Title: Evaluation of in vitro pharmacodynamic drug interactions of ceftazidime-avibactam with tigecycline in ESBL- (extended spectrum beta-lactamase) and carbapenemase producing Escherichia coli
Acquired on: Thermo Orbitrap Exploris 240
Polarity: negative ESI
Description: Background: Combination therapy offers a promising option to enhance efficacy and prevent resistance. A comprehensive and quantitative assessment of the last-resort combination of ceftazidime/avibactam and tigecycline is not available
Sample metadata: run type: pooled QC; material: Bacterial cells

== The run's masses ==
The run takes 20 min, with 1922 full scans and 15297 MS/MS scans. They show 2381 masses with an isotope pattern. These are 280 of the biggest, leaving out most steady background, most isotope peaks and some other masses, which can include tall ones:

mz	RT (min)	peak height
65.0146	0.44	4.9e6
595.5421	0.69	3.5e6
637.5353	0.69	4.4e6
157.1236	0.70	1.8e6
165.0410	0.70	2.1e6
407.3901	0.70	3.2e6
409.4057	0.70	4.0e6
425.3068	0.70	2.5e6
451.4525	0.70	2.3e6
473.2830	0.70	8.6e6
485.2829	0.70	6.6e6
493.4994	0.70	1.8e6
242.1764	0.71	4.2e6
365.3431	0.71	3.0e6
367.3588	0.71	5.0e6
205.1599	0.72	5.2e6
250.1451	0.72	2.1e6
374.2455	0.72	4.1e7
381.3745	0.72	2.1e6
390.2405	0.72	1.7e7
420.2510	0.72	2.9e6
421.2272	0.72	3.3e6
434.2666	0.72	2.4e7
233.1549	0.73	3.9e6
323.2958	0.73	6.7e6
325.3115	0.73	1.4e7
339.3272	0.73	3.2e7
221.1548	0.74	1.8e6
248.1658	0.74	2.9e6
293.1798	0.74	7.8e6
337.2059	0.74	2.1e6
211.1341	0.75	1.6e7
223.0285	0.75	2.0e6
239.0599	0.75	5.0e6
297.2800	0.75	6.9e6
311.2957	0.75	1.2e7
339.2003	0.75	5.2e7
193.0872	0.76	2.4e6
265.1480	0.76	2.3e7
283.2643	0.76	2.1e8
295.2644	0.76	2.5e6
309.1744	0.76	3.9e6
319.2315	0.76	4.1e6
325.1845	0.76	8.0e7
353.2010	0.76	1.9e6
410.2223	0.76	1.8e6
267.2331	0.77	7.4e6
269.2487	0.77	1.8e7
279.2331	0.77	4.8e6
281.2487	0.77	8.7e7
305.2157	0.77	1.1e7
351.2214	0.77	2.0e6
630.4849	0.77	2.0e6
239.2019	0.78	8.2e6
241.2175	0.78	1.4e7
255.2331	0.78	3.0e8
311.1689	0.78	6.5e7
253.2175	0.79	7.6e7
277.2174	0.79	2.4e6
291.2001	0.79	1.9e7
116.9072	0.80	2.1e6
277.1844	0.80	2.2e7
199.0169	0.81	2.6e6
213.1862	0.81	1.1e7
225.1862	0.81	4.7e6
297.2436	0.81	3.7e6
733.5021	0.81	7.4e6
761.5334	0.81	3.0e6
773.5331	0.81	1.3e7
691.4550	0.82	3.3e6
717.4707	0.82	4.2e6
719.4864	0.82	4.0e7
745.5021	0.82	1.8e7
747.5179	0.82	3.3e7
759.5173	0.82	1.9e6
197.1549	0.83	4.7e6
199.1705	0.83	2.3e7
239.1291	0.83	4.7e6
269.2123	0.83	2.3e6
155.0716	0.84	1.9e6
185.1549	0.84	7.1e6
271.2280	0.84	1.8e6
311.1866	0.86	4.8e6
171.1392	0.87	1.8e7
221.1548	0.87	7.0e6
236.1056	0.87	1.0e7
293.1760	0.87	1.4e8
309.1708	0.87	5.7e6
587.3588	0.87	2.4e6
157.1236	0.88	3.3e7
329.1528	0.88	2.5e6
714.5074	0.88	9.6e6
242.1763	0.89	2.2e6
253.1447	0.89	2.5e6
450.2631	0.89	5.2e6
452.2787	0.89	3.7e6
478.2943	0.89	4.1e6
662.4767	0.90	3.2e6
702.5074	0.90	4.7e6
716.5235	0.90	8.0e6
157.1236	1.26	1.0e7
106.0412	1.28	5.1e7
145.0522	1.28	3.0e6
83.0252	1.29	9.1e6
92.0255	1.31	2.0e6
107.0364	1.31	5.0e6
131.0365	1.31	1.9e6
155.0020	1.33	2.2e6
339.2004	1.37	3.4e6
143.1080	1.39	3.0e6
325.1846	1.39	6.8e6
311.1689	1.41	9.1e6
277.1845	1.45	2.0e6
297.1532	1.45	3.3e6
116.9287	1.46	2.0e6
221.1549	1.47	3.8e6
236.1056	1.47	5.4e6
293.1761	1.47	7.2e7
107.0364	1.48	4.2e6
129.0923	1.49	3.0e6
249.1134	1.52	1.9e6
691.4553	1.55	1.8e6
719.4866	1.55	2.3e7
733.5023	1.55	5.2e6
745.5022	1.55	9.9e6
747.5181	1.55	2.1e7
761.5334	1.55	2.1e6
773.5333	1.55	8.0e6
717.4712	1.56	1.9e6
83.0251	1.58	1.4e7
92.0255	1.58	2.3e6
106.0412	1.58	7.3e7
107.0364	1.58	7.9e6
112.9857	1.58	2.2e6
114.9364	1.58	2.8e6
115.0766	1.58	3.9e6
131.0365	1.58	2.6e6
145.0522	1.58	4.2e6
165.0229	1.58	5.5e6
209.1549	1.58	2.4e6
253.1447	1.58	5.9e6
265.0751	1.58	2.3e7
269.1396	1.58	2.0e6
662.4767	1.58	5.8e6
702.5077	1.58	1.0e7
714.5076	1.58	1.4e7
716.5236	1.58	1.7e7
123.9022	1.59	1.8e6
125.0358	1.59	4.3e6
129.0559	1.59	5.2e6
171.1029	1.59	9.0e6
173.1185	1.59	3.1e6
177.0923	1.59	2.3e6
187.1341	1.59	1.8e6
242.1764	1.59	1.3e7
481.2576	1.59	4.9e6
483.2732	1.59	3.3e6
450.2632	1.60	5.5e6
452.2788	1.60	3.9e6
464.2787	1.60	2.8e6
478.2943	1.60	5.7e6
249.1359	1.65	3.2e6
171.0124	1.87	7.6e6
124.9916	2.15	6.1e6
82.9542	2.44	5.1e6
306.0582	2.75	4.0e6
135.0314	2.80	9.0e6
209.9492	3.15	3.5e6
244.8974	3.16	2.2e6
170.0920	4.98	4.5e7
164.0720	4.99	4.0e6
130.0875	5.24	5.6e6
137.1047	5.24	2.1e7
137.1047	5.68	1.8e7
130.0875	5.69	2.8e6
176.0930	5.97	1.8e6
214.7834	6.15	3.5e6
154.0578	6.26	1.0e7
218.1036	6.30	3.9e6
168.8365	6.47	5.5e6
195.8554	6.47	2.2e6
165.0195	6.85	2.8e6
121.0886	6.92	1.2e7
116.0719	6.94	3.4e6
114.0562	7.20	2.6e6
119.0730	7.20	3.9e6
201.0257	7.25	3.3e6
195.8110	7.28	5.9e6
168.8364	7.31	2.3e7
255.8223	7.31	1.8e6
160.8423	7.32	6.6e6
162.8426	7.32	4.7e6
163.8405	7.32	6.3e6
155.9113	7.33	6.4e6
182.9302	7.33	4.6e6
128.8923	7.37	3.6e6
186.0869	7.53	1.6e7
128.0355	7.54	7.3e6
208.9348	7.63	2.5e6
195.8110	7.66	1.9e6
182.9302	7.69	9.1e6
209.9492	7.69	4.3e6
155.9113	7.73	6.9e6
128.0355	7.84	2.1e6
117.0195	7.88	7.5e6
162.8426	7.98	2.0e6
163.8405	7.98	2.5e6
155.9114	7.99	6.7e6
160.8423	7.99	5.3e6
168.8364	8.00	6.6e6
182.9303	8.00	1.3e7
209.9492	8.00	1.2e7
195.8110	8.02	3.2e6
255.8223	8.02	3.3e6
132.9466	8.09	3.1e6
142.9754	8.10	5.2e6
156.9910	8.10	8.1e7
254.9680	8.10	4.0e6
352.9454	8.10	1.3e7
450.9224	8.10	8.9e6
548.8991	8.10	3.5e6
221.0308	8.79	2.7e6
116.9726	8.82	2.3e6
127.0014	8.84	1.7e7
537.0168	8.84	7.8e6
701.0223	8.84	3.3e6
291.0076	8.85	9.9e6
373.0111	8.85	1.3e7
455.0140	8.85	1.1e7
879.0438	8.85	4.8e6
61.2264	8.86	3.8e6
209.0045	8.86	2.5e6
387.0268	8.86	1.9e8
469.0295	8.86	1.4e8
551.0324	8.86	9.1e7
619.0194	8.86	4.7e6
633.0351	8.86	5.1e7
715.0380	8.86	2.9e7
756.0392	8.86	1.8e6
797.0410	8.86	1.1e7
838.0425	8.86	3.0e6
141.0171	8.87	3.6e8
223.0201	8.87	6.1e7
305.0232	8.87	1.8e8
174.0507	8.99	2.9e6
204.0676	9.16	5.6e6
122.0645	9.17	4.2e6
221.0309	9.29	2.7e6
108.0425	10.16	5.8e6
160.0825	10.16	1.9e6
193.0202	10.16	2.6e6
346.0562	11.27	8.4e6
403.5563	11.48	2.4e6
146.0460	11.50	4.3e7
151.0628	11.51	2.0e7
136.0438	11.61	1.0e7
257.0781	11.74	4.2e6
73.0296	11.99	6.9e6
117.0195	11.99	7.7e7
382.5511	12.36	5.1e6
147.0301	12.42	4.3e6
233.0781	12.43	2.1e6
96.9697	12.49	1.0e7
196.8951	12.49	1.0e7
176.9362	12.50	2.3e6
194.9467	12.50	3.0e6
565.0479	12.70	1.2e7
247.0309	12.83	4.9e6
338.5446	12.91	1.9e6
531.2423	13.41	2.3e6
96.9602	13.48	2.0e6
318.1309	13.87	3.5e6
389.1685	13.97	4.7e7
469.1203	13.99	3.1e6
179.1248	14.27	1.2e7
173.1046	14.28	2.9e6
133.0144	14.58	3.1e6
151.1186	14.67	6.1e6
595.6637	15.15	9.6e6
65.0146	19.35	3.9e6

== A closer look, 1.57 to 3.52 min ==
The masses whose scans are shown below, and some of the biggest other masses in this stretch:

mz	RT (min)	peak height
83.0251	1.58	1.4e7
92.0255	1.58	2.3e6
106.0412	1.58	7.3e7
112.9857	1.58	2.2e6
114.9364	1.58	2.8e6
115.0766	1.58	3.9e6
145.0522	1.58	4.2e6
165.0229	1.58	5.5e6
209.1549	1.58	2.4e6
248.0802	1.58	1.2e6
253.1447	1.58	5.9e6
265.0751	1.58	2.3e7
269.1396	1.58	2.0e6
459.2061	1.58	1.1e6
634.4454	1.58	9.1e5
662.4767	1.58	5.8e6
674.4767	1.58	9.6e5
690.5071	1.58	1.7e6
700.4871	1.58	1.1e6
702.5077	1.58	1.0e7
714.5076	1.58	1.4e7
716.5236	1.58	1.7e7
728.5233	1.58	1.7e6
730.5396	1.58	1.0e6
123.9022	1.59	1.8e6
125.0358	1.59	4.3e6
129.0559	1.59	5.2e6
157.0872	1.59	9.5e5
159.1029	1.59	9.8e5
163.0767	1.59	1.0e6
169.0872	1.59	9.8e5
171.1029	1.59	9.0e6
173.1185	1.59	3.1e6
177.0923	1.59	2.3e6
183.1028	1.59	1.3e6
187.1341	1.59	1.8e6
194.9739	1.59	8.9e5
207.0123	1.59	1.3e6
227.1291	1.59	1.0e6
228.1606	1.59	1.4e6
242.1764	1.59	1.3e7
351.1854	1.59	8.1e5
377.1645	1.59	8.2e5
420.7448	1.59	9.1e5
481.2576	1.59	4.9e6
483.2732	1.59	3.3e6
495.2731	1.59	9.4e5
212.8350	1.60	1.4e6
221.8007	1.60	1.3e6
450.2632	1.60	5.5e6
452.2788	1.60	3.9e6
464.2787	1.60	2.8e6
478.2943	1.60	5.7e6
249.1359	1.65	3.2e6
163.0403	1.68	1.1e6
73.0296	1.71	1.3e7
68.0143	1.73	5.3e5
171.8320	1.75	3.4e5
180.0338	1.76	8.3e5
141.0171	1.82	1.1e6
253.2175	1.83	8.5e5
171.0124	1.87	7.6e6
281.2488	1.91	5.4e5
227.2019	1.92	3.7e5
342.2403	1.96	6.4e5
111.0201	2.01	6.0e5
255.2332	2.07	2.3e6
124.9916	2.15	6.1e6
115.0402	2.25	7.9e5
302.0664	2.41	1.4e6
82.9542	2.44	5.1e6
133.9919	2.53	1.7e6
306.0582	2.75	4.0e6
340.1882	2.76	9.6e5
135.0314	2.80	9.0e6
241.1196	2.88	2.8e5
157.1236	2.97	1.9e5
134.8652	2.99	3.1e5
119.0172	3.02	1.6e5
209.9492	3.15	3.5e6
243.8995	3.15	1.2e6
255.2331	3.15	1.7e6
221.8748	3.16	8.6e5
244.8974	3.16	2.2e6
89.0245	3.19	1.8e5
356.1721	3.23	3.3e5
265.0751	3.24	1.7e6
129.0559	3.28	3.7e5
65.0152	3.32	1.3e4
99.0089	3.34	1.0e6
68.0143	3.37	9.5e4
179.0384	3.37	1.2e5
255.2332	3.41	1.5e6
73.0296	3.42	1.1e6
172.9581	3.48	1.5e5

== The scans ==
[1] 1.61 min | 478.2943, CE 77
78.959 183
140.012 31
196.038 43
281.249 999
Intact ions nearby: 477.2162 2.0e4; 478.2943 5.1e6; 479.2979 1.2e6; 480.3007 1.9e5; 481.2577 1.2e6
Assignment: lysophosphatidylethanolamine; LPE 18:1; C23H46NO7P; [M-H]-. The chain is known only by its carbons and double bonds.
Fragment ions:
- 78.959 O3P-
- 196.038 C5H11NO5P-
- 281.249 C18H33O2-

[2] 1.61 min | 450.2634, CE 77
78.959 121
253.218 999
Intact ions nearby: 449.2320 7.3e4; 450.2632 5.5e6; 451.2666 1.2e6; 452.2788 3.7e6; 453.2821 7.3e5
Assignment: lysophosphatidylethanolamine; LPE 16:1; C21H42NO7P; [M-H]-. The chain is known only by its carbons and double bonds.
Fragment ions:
- 78.959 O3P-
- 253.218 C16H29O2-

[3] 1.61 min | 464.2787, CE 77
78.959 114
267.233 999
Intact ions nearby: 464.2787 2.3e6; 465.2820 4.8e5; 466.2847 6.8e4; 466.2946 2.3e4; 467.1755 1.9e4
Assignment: Level 3: LPE 17:1 | C22H44NO7P | [M-H]-. Double-bond position and branching are not determined.
Fragment ions:
- 78.959 O3P-
- 267.233 C17H31O2-

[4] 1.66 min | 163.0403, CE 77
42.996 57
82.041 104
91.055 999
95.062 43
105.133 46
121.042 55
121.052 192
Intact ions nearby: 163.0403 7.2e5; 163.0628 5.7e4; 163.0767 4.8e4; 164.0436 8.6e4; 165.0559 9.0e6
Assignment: Tentatively Phenylpyruvic acid, O=C(O)C(=O)Cc1ccccc1 (C9H8O3, [M-H]-). Confidence 0.58. Likely class: Benzene and substituted derivatives.
Chance of each structure for C9H8O3 [M-H]-:
- Phenylpyruvic acid, O=C(O)C(=O)Cc1ccccc1, p=58%
- 3-hydroxy-7-methyl-3H-2-benzofuran-1-one, Cc1cccc2c1C(=O)OC2O, p=3%
- none of these, p=39%
Fragment ions:
- 91.055 C7H7- loss of C2O3

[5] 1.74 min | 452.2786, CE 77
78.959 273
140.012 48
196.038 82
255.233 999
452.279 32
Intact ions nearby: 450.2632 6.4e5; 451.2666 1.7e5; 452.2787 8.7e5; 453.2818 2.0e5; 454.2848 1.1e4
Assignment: Level 3: LPE 16:0 | C21H44NO7P | [M-H]-.
Fragment ions:
- 78.959 O3P-
- 140.012 C2H7NO4P-
- 196.038 C5H11NO5P-
- 255.233 C16H31O2-
- 452.279 C21H43NO7P- (precursor)

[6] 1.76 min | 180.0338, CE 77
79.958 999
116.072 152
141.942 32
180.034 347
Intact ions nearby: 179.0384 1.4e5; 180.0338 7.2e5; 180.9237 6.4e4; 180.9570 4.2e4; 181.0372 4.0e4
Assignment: C5H10NO4S-; most likely C5H11NO4S as [M-H]-. No structure assigned. Confidence 0.93.
Chance of each structure for C5H11NO4S [M-H]-:
- Acamprosate, CC(=O)NCCCS(=O)(=O)O, p=36%
- 2-(propanoylamino)ethanesulfonic acid, CCC(=O)NCCS(=O)(=O)O, p=13%
- none of these, p=51%
Fragment ions:
- 116.072 C5H10NO2- loss of O2S
- 180.034 C5H10NO4S- (precursor)

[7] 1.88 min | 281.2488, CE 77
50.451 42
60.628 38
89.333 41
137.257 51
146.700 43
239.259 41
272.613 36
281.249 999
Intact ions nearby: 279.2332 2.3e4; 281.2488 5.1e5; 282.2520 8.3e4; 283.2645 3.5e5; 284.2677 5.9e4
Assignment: Composition C18H33O2-; not identified further. This scan alone may not settle the call.

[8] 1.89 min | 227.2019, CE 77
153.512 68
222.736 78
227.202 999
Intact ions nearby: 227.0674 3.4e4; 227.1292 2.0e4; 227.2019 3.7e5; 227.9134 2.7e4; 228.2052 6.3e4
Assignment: Composition C14H27O2-; not identified further. This scan alone may not settle the call.

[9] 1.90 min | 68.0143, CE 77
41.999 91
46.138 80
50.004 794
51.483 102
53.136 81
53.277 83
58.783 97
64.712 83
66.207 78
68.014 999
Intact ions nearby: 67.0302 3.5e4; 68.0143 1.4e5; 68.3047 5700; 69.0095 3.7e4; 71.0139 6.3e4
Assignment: C3H2NO-; most likely C3H3NO as [M-H]-. No structure assigned. Confidence 0.93.
Fragment ions:
- 41.999 CNO- loss of C2H2
- 50.004 C3N- loss of H2O
- 68.014 C3H2NO- (precursor)

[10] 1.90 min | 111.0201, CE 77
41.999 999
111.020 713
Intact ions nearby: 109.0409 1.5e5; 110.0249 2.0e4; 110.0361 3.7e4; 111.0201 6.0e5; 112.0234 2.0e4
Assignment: Composition C4H3N2O2-; not identified further. This scan alone may not settle the call. Confidence 0.98.
Fragment ions:
- 41.999 CNO- loss of C3H3NO
- 111.020 C4H3N2O2- (precursor)

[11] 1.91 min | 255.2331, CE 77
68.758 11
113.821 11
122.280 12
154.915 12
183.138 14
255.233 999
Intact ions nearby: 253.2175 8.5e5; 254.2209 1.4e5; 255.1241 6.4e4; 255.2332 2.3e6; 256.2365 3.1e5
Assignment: Composition C16H31O2-; not identified further. This scan alone may not settle the call.

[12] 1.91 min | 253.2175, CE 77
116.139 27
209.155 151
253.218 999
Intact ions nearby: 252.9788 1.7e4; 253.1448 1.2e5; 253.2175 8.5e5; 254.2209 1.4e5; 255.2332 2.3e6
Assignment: C16H29O2-; most likely C16H30O2 as [M-H]-. No structure assigned. This scan alone may not settle the call. Confidence 0.73.
Fragment ions:
- 209.155 C13H21O2- loss of C3H8
- 253.218 C16H29O2- (precursor)

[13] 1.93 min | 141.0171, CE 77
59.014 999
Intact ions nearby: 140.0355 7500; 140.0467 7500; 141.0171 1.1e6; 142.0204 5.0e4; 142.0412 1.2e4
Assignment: Tentative composition C4H6NaO4-. Another ion of the same compound would help confirm this. Confidence 0.85.
Fragment ions:
- 59.014 C2H3O2- loss of C2H3NaO2

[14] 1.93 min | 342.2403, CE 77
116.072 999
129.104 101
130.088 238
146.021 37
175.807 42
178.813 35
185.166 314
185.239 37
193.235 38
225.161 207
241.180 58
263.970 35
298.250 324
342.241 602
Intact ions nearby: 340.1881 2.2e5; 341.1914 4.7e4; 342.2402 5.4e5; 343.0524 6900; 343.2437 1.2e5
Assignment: Composition C17H32N3O4-; not identified further. Confidence 1.00.
Fragment ions:
- 116.072 C5H10NO2-
- 129.104 C6H13N2O-
- 130.088 C6H12NO2-
- 185.166 C10H21N2O-
- 225.161 C12H21N2O2-
- 298.250 C16H32N3O2- loss of CO2
- 342.241 C17H32N3O4- (precursor)

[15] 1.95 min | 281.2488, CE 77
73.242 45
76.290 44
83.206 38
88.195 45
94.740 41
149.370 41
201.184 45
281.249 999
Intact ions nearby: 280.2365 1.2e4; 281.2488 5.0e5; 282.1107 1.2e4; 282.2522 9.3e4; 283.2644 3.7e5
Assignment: Composition C18H33O2-; not identified further. This scan alone may not settle the call.

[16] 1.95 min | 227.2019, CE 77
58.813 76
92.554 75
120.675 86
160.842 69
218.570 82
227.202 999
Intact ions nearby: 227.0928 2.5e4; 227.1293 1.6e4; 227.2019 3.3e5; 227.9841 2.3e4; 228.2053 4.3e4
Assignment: Composition C14H27O2-; not identified further. This scan alone may not settle the call.

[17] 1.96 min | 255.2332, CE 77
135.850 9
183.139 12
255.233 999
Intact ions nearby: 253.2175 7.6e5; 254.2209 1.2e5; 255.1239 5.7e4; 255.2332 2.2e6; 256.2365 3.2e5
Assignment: Composition C16H31O2-; not identified further. This scan alone may not settle the call. Confidence 0.98.
Fragment ions:
- 183.139 C11H19O2- loss of C5H12
- 255.233 C16H31O2- (precursor)

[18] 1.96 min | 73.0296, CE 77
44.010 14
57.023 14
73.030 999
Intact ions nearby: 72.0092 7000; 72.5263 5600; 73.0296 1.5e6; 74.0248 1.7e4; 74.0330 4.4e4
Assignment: Composition C3H5O2-; not identified further. This scan alone may not settle the call.

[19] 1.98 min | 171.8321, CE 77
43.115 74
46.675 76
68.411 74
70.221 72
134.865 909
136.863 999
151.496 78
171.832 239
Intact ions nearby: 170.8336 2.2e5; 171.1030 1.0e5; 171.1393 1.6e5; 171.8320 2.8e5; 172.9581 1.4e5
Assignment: Reads as inorganic or metal-containing ion. This scan alone may not settle the call. Confidence 0.78.

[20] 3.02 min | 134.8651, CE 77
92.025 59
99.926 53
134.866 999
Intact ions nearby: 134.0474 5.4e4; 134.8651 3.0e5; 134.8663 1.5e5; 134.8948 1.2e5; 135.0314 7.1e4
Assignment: Reads as inorganic or metal-containing ion. This scan alone may not settle the call. Confidence 0.78. The spectrum may be mixed.

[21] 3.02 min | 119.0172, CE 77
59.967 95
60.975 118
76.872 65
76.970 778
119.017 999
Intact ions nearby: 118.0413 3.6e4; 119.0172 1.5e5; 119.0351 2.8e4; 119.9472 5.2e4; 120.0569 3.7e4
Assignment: Tentative composition C4H7O2S-. Confidence 0.51.
Fragment ions:
- 60.975 CHOS- loss of C3H6O
- 76.970 CHO2S- loss of C3H6
- 119.017 C4H7O2S- (precursor)

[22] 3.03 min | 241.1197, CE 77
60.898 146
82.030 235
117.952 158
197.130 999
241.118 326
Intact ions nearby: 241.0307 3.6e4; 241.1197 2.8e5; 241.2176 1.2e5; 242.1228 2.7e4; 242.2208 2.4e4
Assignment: C11H17N2O4-; most likely C11H18N2O4 as [M-H]-. No structure assigned. Confidence 0.83.
Chance of each structure for C11H18N2O4 [M-H]-:
- Pyroglutamylleucine, CC(C)CC(NC(=O)C1CCC(=O)N1)C(=O)O, p=40%
- PyroglutamylIsoleucine, CCC(C)C(NC(=O)C1CCC(=O)N1)C(=O)O, p=3%
- none of these, p=57%
Fragment ions:
- 82.030 C4H4NO-
- 197.130 C10H17N2O2- loss of CO2
- 241.118 C11H17N2O4- (precursor)

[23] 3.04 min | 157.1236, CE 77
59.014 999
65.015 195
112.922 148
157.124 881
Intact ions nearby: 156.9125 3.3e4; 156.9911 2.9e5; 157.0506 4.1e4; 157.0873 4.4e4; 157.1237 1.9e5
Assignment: C9H17O2-; most likely C9H18O2 as [M-H]-. No structure assigned. Confidence 0.89. The spectrum may be mixed.
Chance of each structure for C9H18O2 [M-H]-:
- Heptyl acetate, CCCCCCCOC(C)=O, p=28%
- none of these, p=72%
Fragment ions:
- 59.014 C2H3O2- loss of C7H14
- 157.124 C9H17O2- (precursor)

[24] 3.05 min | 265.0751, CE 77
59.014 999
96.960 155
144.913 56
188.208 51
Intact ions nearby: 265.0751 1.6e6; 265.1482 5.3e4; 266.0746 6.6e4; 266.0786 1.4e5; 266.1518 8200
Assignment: C10H17O6S-; most likely C10H18O6S as [M-H]-. No structure assigned. Confidence 0.82.
Fragment ions:
- 59.014 C2H3O2-
- 96.960 HO4S-

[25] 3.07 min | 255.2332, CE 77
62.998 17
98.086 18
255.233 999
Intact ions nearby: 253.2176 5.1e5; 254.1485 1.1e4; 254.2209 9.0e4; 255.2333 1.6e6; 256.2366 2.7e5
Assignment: Composition C16H31O2-; not identified further. This scan alone may not settle the call.

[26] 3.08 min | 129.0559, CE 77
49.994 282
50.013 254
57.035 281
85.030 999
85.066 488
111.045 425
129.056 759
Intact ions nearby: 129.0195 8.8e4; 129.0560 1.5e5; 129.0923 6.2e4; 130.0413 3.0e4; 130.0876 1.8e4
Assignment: C6H9O3-; most likely C6H10O3 as [M-H]-. No structure assigned. This scan alone may not settle the call. Confidence 0.79. The spectrum may be mixed.
Chance of each structure for C6H10O3 [M-H]-:
- 2-Oxohexanoic acid, CCCCC(=O)C(=O)O, p=10%
- 4-hydroxy-3-methylpent-2-enoic acid, CC(=CC(=O)O)C(C)O (in silico), p=6%
- none of these, p=84%
Fragment ions:
- 57.035 C3H5O- loss of C3H4O2
- 85.030 C4H5O2- loss of C2H4O
- 85.066 C5H9O- loss of CO2
- 111.045 C6H7O2- loss of H2O
- 129.056 C6H9O3- (precursor)

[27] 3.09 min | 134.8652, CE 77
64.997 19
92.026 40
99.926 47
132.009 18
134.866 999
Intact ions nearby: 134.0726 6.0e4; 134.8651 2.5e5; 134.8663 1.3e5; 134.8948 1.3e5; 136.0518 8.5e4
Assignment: Reads as inorganic or metal-containing ion. This scan alone may not settle the call. Confidence 0.78. The spectrum may be mixed.

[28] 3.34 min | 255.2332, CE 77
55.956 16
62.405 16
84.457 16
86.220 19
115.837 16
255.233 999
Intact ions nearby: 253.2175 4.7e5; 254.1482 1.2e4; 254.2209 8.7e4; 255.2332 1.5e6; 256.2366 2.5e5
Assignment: Composition C16H31O2-; not identified further. This scan alone may not settle the call.

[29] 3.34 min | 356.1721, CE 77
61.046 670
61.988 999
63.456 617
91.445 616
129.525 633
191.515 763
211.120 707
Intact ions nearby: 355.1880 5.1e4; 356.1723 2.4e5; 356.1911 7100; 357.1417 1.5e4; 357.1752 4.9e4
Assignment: Tentative composition C17H26NO7-. This scan alone may not settle the call. Some main peaks are unassigned, so the spectrum may be mixed.

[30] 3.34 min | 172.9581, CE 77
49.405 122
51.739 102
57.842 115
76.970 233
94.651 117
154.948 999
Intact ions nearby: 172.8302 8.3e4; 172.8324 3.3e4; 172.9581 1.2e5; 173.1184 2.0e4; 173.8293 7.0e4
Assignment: Reads as inorganic or metal-containing ion. This scan alone may not settle the call. Confidence 0.78. The spectrum may be mixed.

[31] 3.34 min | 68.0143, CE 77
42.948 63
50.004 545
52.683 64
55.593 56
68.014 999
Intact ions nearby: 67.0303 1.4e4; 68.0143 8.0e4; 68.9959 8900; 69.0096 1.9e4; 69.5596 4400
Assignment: C3H2NO-; most likely C3H3NO as [M-H]-. No structure assigned. Confidence 0.92.
Fragment ions:
- 50.004 C3N- loss of H2O
- 68.014 C3H2NO- (precursor)

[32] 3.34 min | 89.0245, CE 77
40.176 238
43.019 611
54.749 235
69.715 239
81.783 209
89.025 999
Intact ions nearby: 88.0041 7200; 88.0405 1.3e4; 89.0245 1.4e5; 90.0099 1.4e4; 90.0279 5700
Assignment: Composition C3H5O3-; not identified further. This scan alone may not settle the call.

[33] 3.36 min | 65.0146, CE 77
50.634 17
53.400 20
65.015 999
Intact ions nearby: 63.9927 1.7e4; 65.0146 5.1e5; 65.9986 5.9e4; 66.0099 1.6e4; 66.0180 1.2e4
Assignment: Tentative composition C3HN2-. This scan alone may not settle the call.

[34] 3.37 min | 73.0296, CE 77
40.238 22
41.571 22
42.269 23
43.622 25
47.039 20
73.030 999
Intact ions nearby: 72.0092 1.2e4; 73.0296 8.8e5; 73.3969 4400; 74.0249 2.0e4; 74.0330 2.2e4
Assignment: Tentative composition C3H5O2-. This scan alone may not settle the call.

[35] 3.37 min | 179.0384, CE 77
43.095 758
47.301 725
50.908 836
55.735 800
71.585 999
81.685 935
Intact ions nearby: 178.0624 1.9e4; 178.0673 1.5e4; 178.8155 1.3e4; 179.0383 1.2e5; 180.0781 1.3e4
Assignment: Tentative composition C6H11O4S-. Another ion of the same compound would help confirm this. Some main peaks are unassigned, so the spectrum may be mixed.

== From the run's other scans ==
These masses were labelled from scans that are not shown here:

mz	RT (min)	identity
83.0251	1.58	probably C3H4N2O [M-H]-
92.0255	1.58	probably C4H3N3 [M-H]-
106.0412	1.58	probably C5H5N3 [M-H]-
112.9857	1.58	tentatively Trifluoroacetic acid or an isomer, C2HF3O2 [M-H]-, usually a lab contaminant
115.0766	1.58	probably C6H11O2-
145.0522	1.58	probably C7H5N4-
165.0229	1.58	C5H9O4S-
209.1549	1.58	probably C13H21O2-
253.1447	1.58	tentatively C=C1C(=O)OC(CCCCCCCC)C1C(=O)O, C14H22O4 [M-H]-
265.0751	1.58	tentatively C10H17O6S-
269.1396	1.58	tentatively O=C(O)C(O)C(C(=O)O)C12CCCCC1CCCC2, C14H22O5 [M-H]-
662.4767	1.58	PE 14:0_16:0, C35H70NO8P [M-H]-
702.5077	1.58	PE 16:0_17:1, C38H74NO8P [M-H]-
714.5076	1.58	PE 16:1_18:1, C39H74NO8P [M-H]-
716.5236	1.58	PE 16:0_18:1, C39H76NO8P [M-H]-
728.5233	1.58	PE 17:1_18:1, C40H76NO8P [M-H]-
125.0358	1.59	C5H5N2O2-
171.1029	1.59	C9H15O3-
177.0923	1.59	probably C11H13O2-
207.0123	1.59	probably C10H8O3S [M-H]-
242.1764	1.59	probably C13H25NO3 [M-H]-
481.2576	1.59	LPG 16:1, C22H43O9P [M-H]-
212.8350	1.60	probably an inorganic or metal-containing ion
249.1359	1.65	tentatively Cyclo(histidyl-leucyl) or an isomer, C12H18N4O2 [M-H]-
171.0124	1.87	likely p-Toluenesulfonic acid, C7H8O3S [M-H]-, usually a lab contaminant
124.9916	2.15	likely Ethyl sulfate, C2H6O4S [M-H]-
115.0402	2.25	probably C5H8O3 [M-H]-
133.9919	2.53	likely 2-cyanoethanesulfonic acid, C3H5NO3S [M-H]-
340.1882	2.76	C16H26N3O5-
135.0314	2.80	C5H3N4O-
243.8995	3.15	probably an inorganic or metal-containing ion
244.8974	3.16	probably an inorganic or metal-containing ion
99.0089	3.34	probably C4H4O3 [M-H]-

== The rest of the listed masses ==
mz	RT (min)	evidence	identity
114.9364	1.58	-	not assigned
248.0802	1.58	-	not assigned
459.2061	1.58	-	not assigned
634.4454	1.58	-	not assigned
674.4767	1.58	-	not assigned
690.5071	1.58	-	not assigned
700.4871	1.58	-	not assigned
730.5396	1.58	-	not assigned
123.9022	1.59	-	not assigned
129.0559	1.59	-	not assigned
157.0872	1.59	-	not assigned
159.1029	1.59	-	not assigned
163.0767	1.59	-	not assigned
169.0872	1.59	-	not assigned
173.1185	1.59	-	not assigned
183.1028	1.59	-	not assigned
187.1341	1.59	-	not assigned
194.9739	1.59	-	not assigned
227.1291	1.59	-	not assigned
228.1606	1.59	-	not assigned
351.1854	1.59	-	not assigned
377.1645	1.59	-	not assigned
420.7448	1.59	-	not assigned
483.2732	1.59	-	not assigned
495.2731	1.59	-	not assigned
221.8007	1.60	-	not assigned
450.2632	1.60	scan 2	LPE 16:1, C21H42NO7P [M-H]-
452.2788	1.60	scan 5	LPE 16:0, C21H44NO7P [M-H]-
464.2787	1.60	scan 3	LPE 17:1, C22H44NO7P [M-H]-
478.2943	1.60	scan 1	LPE 18:1, C23H46NO7P [M-H]-
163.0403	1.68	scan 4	tentatively Phenylpyruvic acid, C9H8O3 [M-H]-
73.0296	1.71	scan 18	probably C3H5O2-
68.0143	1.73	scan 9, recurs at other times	probably C3H3NO [M-H]- (perhaps background, or a peak's tail)
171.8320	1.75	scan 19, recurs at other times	probably an inorganic or metal-containing ion (perhaps background, or a peak's tail)
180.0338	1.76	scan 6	probably C5H11NO4S [M-H]-
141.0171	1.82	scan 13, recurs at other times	tentatively C4H6NaO4- (perhaps background, or a peak's tail)
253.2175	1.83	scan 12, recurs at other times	probably C16H30O2 [M-H]- (perhaps background, or a peak's tail)
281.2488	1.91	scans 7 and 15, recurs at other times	probably C18H33O2- (perhaps background, or a peak's tail)
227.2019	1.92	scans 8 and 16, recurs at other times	probably C14H27O2- (perhaps background, or a peak's tail)
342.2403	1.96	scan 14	C17H32N3O4-
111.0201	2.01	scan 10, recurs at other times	probably C4H3N2O2- (perhaps background, or a peak's tail)
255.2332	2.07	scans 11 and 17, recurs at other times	probably C16H31O2- (perhaps background, or a peak's tail)
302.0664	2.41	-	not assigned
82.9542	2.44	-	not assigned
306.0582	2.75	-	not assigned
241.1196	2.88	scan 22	probably C11H18N2O4 [M-H]-
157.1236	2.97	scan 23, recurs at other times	probably C9H18O2 [M-H]- (the spectrum may be mixed) (perhaps background, or a peak's tail)
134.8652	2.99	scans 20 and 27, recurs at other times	probably an inorganic or metal-containing ion (perhaps background, or a peak's tail)
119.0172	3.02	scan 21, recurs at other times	tentatively C4H7O2S- (perhaps background, or a peak's tail)
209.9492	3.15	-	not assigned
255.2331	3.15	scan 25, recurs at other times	probably C16H31O2- (perhaps background, or a peak's tail)
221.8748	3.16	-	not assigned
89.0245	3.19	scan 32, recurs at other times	probably C3H5O3- (perhaps background, or a peak's tail)
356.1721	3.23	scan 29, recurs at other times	tentatively C17H26NO7- (the spectrum may be mixed) (perhaps background, or a peak's tail)
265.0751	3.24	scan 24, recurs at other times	probably C10H18O6S [M-H]- (perhaps background, or a peak's tail)
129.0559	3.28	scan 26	probably C6H10O3 [M-H]- (the spectrum may be mixed)
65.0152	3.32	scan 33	tentatively C3HN2-
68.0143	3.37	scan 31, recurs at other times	probably C3H3NO [M-H]- (perhaps background, or a peak's tail)
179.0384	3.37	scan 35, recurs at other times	tentatively C6H11O4S- (the spectrum may be mixed) (perhaps background, or a peak's tail)
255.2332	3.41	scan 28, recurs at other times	probably C16H31O2- (perhaps background, or a peak's tail)
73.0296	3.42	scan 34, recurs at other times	tentatively C3H5O2- (perhaps background, or a peak's tail)
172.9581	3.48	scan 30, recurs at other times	probably an inorganic or metal-containing ion (perhaps background, or a peak's tail)